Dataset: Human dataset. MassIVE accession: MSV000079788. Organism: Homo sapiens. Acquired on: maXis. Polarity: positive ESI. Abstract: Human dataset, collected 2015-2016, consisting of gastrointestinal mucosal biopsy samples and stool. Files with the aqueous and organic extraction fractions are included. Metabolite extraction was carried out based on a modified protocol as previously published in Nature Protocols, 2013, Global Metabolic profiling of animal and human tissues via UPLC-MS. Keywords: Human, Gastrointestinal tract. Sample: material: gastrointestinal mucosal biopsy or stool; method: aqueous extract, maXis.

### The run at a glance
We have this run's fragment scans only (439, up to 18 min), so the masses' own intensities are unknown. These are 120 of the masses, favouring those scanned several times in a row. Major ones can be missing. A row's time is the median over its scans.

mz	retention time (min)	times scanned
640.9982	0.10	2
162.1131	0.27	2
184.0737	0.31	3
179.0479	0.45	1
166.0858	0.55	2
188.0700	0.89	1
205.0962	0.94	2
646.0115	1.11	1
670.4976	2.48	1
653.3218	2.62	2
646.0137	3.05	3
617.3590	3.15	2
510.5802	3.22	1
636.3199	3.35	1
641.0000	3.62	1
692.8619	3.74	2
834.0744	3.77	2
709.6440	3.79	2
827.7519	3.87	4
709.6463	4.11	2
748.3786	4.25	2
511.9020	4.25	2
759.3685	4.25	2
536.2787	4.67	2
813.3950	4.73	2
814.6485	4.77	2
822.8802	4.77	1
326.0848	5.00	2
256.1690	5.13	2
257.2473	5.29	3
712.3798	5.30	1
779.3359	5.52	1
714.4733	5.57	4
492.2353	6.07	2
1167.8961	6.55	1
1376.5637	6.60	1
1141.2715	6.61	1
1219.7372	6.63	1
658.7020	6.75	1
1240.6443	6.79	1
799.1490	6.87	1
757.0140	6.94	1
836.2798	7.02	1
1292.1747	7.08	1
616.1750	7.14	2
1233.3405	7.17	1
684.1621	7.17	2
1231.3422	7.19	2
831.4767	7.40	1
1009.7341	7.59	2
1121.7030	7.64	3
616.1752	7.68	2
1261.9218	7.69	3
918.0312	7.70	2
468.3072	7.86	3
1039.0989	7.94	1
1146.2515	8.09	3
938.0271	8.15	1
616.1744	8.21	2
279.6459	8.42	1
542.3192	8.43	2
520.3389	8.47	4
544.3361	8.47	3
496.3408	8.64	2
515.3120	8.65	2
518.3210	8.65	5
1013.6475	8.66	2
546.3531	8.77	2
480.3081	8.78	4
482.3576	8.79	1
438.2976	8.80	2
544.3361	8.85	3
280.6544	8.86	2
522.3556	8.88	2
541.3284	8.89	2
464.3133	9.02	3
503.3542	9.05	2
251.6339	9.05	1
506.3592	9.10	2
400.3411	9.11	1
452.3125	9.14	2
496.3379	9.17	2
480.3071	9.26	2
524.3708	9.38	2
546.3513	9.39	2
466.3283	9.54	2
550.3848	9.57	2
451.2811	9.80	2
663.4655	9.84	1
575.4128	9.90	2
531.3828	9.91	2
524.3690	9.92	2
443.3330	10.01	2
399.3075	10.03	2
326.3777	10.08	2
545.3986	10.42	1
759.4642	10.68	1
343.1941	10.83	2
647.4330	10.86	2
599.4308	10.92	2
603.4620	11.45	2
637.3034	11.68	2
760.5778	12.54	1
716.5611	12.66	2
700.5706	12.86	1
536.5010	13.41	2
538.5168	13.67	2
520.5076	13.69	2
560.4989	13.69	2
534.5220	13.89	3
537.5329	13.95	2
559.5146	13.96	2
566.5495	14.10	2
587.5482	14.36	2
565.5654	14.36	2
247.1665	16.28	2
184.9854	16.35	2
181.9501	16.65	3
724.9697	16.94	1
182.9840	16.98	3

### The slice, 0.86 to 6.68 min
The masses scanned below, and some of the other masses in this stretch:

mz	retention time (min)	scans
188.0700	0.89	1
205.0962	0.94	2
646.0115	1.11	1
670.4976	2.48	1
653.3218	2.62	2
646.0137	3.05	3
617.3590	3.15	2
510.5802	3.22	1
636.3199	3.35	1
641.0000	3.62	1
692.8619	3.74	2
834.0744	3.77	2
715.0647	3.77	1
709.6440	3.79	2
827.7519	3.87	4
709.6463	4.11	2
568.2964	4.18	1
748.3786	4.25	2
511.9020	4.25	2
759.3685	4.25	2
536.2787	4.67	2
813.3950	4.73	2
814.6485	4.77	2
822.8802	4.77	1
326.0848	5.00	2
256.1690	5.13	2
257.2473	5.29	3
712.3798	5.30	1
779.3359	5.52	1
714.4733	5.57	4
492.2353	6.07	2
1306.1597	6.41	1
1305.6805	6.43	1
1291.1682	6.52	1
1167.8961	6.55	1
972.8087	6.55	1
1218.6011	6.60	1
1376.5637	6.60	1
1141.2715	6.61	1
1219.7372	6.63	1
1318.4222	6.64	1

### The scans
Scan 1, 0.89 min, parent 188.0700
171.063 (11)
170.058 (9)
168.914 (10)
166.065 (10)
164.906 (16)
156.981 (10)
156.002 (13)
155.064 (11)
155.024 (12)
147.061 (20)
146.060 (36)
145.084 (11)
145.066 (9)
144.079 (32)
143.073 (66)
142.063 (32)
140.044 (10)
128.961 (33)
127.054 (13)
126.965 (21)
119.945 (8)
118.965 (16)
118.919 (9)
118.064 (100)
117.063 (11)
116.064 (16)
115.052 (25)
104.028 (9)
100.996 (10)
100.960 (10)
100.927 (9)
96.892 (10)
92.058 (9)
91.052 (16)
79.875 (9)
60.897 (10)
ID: The ion is C11H10NO2+.
Assigned peaks:
- 118.064 = C8H8N+
- 127.054 = C10H7+
- 142.063 = C10H8N+
- 144.079 = C10H10N+
- 146.060 = C9H8NO+
- 170.058 = C11H8NO+

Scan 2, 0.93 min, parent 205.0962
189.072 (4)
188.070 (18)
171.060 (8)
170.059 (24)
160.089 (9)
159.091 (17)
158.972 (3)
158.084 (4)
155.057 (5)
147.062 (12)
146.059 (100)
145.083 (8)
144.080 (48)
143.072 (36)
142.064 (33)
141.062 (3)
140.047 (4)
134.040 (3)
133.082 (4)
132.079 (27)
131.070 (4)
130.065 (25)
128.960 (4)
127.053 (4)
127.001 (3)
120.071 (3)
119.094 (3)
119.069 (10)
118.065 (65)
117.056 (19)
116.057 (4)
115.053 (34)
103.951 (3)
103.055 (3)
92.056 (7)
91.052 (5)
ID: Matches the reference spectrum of Tryptophan. Formula C11H12N2O2, ion [M+H]+, structure NC(Cc1c[nH]c2ccccc12)C(=O)O. A positional isomer or stereoisomer could give the same spectrum. Belongs to Organoheterocyclic compounds > Indoles and derivatives.
Assigned peaks:
- 115.053 = C9H7+
- 118.065 = C8H8N+ from *c1c[nH]c2ccccc12
- 127.053 = C10H7+
- 130.065 = C9H8N+ indolylmethyl (quinolinium)
- 132.079 = C9H10N+ from *Cc1c[nH]c2ccccc12
- 142.064 = C10H8N+
- 144.080 = C10H10N+
- 146.059 = C9H8NO+
- 159.091 = C10H11N2+ tryptophan immonium
- 170.059 = C11H8NO+
- 188.070 = C11H10NO2+

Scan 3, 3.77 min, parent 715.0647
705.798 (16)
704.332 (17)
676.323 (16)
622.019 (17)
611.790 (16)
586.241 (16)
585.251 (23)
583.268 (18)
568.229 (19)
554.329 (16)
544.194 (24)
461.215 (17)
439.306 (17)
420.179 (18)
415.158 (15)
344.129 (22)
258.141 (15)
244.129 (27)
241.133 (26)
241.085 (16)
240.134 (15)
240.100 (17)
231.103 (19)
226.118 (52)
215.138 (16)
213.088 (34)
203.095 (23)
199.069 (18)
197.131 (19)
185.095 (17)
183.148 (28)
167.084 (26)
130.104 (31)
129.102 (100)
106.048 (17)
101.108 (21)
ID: Low-mass fragments fit 106.048 C3H8NO3+, 101.108 C5H13N2+. Formula: undetermined. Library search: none.

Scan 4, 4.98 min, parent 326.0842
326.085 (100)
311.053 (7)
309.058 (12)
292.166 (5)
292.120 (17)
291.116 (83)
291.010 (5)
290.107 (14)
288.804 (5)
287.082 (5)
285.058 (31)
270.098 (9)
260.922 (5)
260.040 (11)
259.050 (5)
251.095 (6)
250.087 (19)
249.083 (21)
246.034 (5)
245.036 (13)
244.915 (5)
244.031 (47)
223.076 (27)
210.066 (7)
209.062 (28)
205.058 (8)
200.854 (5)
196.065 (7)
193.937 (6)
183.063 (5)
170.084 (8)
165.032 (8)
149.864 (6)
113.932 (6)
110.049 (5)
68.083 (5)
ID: The ion is C18H14ClFN3+. Likely class: Benzodiazepines.
Assigned peaks:
- 244.031 = C14H8ClFN+
- 249.083 = C16H10FN2+
- 285.058 = C16H11ClFN2+
- 290.107 = C18H13FN3+
- 309.058 = C18H11ClFN2+
- 326.085 = precursor

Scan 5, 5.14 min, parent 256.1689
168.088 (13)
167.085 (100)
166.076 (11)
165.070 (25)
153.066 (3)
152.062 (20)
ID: The ion is C17H22NO+.
Assigned peaks:
- 167.085 = C13H11+

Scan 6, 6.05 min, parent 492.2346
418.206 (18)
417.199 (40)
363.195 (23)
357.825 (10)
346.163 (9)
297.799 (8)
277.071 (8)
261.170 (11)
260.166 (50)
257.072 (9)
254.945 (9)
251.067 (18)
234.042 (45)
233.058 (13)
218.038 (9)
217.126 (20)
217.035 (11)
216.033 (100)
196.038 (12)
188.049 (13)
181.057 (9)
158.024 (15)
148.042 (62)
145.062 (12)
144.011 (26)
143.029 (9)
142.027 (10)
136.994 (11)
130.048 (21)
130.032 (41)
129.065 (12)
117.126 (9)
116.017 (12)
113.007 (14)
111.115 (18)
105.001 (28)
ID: Likely formula C21H37N3O8S ([M+H]+, ion C21H38N3O8S+). Likely class: Carboxylic acids and derivatives.
Assigned peaks:
- 105.001 = C3H5O2S+
- 111.115 = C8H15+
- 116.017 = C4H6NOS+
- 129.065 = C5H9N2O2+
- 130.032 = C5H8NOS+
- 144.011 = C5H6NO2S+
- 148.042 = C5H10NO2S+
- 216.033 = C8H10NO4S+
- 217.126 = C11H21O2S+
- 234.042 = C8H12NO5S+
- 363.195 = C16H31N2O5S+
Ranked candidates for C21H37N3O8S [M+H]+:
- CCCCCCCCOC(=O)CCSCC(NC(=O)CCC(N)C(=O)O)C(=O)NCC(=O)O (in silico) 0.11
- CCCCC(CC)COC(=O)CCSCC(NC(=O)CCC(N)C(=O)O)C(=O)NCC(=O)O (in silico) 0.06
- other 0.83

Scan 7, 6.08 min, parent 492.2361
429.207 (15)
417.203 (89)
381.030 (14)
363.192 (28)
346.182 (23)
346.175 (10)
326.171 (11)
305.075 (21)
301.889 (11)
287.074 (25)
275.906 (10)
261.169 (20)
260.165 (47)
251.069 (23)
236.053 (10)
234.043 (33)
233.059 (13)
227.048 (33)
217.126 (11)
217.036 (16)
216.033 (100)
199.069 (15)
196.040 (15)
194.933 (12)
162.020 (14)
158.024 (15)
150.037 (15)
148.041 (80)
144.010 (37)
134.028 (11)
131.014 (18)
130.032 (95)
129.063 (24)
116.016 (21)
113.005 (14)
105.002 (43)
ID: Likely formula C21H37N3O8S ([M+H]+, ion C21H38N3O8S+). Likely class: Carboxylic acids and derivatives.
Assigned peaks:
- 113.005 = C5H5OS+
- 116.016 = C4H6NOS+
- 130.032 = C5H8NOS+
- 144.010 = C5H6NO2S+
- 148.041 = C5H10NO2S+
- 150.037 = C8H8NS+
- 162.020 = C5H8NO3S+
- 216.033 = C8H10NO4S+
- 217.126 = C11H21O2S+
- 234.043 = C8H12NO5S+
- 287.074 = C12H15O8+
- 346.175 = C18H24N3O4+
- 417.203 = C19H33N2O6S+
- 429.207 = C20H33N2O6S+
Ranked candidates for C21H37N3O8S [M+H]+:
- CCCCCCCCOC(=O)CCSCC(NC(=O)CCC(N)C(=O)O)C(=O)NCC(=O)O (in silico) 0.11
- CCCCC(CC)COC(=O)CCSCC(NC(=O)CCC(N)C(=O)O)C(=O)NCC(=O)O (in silico) 0.06
- other 0.83

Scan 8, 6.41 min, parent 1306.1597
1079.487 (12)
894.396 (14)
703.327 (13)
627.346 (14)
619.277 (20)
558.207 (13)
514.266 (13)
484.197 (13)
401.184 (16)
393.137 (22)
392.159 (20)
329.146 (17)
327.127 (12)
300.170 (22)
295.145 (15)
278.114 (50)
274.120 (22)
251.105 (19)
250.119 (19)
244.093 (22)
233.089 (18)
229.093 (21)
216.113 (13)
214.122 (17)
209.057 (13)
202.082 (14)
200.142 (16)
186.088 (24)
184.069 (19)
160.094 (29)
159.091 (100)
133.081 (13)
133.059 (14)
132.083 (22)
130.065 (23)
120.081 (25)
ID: Low-mass fragments fit 130.065 C9H8N+, 120.081 C8H10N+. Formula: undetermined. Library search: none.

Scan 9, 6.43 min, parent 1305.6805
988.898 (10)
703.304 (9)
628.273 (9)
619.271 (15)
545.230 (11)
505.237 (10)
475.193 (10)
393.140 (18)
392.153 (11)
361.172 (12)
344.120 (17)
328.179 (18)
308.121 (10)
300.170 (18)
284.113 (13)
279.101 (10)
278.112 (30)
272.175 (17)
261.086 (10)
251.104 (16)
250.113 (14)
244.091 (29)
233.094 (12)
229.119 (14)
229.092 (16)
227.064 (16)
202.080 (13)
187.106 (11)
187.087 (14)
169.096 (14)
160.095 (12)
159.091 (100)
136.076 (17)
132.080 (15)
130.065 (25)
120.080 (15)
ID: Low-mass fragments fit 132.080 C9H10N+, 130.065 C9H8N+. Formula: undetermined. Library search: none.

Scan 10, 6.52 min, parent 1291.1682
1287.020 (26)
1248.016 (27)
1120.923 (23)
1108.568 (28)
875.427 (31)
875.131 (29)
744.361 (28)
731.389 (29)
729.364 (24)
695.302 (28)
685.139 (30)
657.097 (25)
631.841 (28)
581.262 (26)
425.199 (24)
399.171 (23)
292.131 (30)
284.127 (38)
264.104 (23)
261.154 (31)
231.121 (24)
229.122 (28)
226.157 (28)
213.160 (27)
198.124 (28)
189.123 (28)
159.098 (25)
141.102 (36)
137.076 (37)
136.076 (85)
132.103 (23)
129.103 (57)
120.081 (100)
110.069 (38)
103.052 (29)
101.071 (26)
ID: Low-mass fragments fit 136.076 C8H10NO+, 132.103 C6H14NO2+, 129.103 C6H13N2O+, 120.081 C8H10N+, 101.071 C4H9N2O+. Formula: undetermined. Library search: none.

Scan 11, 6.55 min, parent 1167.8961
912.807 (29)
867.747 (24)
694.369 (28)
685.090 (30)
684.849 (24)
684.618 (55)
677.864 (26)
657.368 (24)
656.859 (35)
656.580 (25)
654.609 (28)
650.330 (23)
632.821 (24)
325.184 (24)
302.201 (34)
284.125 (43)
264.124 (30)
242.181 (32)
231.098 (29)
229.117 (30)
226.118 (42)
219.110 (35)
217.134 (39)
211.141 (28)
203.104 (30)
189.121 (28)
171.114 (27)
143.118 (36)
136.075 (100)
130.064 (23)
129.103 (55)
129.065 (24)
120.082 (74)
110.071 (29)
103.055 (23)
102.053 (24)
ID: Low-mass fragments fit 129.103 C6H13N2O+, 103.055 C8H7+. Formula: undetermined. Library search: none.

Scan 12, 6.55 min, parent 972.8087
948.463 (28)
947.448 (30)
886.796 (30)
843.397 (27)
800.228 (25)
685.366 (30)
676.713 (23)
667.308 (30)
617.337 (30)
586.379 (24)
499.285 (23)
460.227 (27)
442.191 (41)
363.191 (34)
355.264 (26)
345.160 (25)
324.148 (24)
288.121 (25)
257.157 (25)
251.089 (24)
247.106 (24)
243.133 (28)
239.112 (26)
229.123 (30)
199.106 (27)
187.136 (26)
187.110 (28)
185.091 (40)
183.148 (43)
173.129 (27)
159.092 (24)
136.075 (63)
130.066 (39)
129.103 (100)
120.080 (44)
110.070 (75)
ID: Low-mass fragments fit 130.066 C9H8N+, 129.103 C6H13N2O+. Formula: undetermined. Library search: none.

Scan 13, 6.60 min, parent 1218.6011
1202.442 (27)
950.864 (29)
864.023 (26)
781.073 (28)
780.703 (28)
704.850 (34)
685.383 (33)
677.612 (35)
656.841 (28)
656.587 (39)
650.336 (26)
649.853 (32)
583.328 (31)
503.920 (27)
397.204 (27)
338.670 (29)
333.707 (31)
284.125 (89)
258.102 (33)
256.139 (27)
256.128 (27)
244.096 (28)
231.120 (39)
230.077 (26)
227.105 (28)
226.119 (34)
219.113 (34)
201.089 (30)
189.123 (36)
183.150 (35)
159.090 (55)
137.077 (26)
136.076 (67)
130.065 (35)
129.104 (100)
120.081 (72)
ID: Low-mass fragments fit 136.076 C8H10NO+, 130.065 C9H8N+, 120.081 C8H10N+. Formula: undetermined. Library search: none.

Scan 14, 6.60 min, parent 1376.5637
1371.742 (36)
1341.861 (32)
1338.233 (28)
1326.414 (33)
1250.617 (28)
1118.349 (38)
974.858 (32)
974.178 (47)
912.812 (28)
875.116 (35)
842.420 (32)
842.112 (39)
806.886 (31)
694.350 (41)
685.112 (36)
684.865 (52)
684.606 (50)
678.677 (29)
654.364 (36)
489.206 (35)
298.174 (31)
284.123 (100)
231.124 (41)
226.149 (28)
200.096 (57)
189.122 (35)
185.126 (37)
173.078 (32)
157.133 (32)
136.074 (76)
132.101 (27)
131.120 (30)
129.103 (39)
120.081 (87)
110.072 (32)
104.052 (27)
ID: Low-mass fragments fit 129.103 C6H13N2O+, 120.081 C8H10N+. Formula: undetermined. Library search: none.

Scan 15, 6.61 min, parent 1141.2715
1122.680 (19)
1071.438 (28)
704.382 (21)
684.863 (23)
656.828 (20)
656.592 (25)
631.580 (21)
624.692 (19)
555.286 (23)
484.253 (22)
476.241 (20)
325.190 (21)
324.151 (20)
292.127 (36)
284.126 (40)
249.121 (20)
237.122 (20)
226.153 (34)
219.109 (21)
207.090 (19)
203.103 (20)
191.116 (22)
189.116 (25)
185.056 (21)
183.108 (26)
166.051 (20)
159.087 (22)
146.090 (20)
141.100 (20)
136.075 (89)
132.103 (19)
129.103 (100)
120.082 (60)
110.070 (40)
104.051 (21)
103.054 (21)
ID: Low-mass fragments fit 132.103 C6H14NO2+. Formula: undetermined. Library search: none.

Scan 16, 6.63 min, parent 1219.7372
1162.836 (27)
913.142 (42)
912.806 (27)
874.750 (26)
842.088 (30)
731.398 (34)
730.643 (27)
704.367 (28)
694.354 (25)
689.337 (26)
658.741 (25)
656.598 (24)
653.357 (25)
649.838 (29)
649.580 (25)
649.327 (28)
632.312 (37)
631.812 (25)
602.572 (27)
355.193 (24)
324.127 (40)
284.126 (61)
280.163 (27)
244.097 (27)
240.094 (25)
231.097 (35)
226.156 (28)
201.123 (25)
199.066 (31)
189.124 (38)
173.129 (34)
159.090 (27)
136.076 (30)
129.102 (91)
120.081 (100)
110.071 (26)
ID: Low-mass fragments fit 136.076 C8H10NO+, 120.081 C8H10N+. Formula: undetermined. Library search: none.

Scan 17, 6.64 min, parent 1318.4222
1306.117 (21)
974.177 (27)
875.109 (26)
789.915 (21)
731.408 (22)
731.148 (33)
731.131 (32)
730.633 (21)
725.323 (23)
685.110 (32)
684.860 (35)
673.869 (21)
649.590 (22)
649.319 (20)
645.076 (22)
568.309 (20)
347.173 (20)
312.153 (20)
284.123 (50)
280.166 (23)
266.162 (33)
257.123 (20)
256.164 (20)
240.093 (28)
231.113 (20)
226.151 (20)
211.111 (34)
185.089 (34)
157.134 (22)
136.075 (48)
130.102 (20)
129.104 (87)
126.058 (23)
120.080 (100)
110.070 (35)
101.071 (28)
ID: Low-mass fragments fit 157.134 C8H17N2O+, 101.071 C4H9N2O+. Formula: undetermined. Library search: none.

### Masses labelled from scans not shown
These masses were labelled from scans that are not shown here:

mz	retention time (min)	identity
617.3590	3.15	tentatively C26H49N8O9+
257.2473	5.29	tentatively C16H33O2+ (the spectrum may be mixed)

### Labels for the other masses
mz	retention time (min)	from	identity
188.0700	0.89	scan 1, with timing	probably [M+H-NH3]+ of the molecule that gives 205.0962 (putatively Tryptophan)
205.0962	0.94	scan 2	putatively Tryptophan, C11H12N2O2 [M+H]+
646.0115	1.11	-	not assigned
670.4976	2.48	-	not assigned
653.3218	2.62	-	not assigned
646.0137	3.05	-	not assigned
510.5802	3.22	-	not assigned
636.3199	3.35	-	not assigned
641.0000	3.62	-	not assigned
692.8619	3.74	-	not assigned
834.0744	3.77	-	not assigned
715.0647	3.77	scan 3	not assigned
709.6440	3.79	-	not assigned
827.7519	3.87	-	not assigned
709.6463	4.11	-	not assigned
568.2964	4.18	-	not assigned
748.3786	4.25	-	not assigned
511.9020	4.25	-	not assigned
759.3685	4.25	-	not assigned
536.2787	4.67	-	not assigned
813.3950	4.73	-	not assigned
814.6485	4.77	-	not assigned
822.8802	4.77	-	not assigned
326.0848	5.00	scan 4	C18H14ClFN3+
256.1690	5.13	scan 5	C17H22NO+
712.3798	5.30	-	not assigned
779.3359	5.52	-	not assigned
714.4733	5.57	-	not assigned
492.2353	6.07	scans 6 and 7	probably C21H37N3O8S [M+H]+
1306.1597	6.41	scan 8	not assigned
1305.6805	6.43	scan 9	not assigned
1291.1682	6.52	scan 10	not assigned
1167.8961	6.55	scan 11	not assigned
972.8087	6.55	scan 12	not assigned
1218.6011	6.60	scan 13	not assigned
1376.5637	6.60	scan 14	not assigned
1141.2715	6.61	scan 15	not assigned
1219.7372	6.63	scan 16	not assigned
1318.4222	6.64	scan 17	not assigned

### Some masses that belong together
- At 0.94 min, 2 masses probably come from one molecule, putatively Tryptophan (C11H12N2O2): 205.0962 [M+H]+ and 188.0700 [M+H-NH3]+.